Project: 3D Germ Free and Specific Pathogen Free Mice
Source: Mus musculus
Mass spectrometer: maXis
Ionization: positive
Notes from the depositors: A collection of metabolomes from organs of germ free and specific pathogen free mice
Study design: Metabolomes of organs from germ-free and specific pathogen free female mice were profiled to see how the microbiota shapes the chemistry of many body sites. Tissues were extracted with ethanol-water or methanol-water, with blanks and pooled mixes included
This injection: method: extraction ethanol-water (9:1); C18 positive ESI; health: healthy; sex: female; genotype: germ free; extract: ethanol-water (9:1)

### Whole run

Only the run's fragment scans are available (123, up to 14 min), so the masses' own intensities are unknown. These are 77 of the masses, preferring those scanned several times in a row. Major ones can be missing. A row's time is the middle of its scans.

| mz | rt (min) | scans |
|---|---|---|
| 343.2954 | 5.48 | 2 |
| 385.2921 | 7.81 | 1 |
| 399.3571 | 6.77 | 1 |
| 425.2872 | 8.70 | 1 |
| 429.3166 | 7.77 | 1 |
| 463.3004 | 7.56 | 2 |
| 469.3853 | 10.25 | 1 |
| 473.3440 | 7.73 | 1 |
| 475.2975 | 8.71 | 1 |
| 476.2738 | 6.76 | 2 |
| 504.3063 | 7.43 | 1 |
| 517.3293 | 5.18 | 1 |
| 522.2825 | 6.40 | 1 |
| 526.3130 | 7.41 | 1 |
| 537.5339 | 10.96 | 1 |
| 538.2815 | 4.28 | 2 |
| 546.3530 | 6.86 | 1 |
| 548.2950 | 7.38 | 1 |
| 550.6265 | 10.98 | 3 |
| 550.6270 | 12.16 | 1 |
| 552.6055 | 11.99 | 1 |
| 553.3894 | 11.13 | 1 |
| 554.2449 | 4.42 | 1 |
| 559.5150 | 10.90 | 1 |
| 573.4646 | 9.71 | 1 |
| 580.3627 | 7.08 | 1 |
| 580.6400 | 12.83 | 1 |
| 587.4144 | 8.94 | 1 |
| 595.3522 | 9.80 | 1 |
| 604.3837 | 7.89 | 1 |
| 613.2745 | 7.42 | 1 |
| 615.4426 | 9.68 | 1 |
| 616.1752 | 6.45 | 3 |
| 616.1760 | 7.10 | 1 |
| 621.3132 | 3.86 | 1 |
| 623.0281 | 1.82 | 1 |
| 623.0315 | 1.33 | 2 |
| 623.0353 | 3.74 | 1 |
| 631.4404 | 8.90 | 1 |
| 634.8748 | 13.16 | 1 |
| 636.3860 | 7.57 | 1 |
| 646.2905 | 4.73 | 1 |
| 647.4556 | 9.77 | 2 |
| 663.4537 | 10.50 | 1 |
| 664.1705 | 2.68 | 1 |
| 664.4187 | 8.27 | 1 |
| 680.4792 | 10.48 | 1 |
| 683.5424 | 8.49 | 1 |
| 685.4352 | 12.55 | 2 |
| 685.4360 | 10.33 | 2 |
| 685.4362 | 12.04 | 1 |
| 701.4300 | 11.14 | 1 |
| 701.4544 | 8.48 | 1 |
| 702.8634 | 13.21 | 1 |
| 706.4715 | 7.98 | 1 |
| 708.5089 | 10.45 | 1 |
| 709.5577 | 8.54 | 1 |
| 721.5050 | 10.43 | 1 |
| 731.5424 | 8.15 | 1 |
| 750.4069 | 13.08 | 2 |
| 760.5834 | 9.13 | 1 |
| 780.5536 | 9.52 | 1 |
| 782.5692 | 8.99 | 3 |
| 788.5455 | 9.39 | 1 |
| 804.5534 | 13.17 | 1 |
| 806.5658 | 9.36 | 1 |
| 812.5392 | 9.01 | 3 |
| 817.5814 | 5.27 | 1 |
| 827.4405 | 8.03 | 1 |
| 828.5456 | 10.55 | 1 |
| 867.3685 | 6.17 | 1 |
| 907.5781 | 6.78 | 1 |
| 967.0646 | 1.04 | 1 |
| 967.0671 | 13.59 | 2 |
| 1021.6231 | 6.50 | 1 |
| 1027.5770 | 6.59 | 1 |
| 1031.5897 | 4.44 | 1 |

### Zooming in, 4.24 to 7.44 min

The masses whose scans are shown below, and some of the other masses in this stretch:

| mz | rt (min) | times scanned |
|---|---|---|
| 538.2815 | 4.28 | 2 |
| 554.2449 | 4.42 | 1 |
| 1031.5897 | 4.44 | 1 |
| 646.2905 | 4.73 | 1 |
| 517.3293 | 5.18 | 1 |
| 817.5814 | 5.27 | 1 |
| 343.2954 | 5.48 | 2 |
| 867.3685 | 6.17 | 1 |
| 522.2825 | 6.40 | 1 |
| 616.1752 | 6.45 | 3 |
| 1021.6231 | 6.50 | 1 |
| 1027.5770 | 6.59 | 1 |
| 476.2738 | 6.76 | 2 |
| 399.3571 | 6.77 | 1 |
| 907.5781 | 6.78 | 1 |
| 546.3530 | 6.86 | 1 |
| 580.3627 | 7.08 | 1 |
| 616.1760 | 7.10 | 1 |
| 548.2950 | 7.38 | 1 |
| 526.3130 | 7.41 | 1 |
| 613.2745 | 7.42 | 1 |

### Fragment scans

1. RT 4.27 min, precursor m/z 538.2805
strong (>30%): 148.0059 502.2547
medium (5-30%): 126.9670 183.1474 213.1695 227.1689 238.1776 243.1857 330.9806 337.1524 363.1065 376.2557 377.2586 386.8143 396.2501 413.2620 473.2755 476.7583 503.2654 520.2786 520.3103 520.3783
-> [M+Na]+ of C26H45NO7S; a weak lead is Taurocholic acid, CC(CCC(=O)NCCS(=O)(=O)O)C1CCC2C3C(O)CC4CC(O)CCC4(C)C3CC(O)C12C or something close to it.

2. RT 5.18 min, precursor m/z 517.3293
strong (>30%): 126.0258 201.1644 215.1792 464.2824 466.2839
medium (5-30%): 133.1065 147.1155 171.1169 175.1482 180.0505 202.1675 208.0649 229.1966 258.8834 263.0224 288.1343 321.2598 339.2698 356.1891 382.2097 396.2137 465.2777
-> Ion C26H49N2O6S+, likely [M+NH4]+ of C26H45NO6S; structure open. Class: Steroids and steroid derivatives.
Candidates for C26H45NO6S [M+NH4]+, with the chance of each:
  Taurodeoxycholic acid, CC(CCC(=O)NCCS(=O)(=O)O)C1CCC2C3CCC4CC(O)CCC4(C)C3CC(O)C12C 0.25
  CC(CCC(=O)NCCS(=O)(=O)O)C1CCC2C1C(C)CC1C2C(O)CC2CC(O)CCC21C 0.09
  CC(CCC(=O)NCCS(=O)(=O)O)C1CCC2C3C(O)CC4C(O)CCCC4(C)C3CCC12C 0.06
  something else 0.60
Assigned peaks:
  466.2839: C25H42N2O4S+•
  465.2777: C25H41N2O4S+
  464.2824: C26H42NO4S+ (loss of 2 H2O + NH3)
  356.1891: C18H30NO4S+
  321.2598: C21H37S+
  215.1792: C16H23+
  208.0649: C7H14NO4S+
  201.1644: C15H21+
  180.0505: C5H10NO6+
  175.1482: C13H19+
  171.1169: C13H15+

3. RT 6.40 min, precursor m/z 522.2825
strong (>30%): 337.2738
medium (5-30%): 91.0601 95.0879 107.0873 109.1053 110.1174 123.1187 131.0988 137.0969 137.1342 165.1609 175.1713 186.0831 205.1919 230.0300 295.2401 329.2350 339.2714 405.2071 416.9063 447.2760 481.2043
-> Best ion formula, uncertain: C24H45NO9P+. Class: Glycerophospholipids.
Assigned peaks:
  405.2071: C22H32NO4P+•
  337.2738: C21H37O3+
  329.2350: C21H31NO2+•
  295.2401: C15H36O3P+
  137.0969: C9H13O+

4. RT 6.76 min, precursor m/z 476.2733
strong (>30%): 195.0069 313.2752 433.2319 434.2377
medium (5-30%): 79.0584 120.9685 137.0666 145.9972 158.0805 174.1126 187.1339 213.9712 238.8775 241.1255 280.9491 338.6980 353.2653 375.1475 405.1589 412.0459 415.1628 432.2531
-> Likely the lipid LPE 16:0 (C21H44NO7P, [M+Na]+).
Assigned peaks:
  433.2319: C19H39NaO7P+ (loss of C2H5N)
  353.2653: C19H38NaO4+
  313.2752: C19H37O3+
  187.1339: C10H19O3+
  174.1126: C8H16NO3+
  158.0805: C7H12NO3+
  145.9972: C2H6NNaO3P+
  120.9685: C2H2O4P+

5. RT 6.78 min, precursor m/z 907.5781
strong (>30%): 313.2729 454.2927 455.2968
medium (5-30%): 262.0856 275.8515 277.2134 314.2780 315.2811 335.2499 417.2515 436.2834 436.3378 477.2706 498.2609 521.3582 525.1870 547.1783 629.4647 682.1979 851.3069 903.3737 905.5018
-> Elutes with scan 4, and together they fit one molecule, C21H44NO7P, as [M+Na]+ there and [2M+H]+ here. So this ion is probably C42H89N2O14P2+.
Assigned peaks:
  525.1870: C18H39O13P2+
  521.3582: C27H54O7P+
  313.2729: C19H37O3+
  277.2134: C13H29N2O4+
  262.0856: C17H12NO2+

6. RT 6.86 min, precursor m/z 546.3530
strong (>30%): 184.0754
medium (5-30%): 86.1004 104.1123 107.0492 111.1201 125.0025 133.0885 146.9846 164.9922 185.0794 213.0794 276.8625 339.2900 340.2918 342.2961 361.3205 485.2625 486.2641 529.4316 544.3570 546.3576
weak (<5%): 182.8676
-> Likely the lipid LPC 20:3 (C28H52NO7P, [M+H]+).
Assigned peaks:
  546.3576: C28H53NO7P+ (precursor)
  339.2900: C21H39O3+
  184.0754: C12H10NO+
  146.9846: C4H4O4P+
  107.0492: C7H7O+

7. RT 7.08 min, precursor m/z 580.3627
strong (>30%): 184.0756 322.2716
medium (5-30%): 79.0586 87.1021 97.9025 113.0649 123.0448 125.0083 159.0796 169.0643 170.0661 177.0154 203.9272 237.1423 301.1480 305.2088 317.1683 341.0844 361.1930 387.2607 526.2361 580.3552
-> Best ion formula, uncertain: C28H55NO9P+. This scan alone may not settle the call.
Assigned peaks:
  580.3552: C28H55NO9P+ (precursor)
  184.0756: C12H10NO+
  177.0154: C2H10O7P+
  170.0661: C4H12NO6+
  169.0643: C12H9O+
  159.0796: C11H11O+
  123.0448: C7H7O2+

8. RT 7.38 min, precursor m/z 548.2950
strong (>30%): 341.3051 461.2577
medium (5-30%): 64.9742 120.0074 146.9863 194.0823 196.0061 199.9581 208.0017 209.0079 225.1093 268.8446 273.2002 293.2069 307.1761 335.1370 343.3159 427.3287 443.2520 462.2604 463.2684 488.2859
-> Best ion formula, uncertain: C24H48NNaO9P+.

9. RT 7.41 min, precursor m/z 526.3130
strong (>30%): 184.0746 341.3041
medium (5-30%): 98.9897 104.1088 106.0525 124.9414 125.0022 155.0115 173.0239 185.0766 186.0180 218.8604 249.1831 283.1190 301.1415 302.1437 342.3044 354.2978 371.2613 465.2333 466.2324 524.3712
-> A weak lead: PC 16:0;O, C24H48NO9P, [M+H]+.
Assigned peaks:
  341.3041: C21H41O3+
  301.1415: C11H26O7P+
  283.1190: C14H19O6+

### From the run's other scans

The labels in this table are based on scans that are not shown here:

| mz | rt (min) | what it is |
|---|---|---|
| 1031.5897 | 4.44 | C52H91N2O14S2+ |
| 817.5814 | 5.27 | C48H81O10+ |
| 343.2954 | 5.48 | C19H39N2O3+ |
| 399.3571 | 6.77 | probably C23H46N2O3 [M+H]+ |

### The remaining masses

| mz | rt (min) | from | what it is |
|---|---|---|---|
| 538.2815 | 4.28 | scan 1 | tentatively Taurocholic acid or an isomer, C26H45NO7S [M+Na]+ |
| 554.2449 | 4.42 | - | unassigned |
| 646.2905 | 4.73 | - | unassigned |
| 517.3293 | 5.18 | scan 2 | probably C26H45NO6S [M+NH4]+ |
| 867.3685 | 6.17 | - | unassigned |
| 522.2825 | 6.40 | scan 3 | tentatively C24H45NO9P+ |
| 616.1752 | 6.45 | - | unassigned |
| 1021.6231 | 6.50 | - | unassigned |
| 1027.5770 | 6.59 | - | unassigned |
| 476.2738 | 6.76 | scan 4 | likely LPE 16:0, C21H44NO7P [M+Na]+ |
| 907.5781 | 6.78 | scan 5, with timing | probably [2M+H]+ of the molecule that gives 476.2738 (likely LPE 16:0) |
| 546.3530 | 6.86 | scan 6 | likely LPC 20:3, C28H52NO7P [M+H]+ |
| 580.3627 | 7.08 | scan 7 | tentatively C28H55NO9P+ |
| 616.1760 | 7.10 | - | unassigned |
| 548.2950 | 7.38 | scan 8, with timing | probably [M+Na]+ of the molecule that gives 526.3130 (tentatively PC 16:0;O) |
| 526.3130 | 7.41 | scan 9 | tentatively PC 16:0;O, C24H48NO9P [M+H]+ |
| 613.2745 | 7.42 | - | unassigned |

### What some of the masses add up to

- At 6.76 min, 2 masses probably come from one molecule, likely LPE 16:0 (C21H44NO7P): 476.2738 [M+Na]+ and 907.5781 [2M+H]+.
- At 7.41 min, 2 masses probably come from one molecule, tentatively PC 16:0;O (C24H48NO9P): 526.3130 [M+H]+ and 548.2950 [M+Na]+.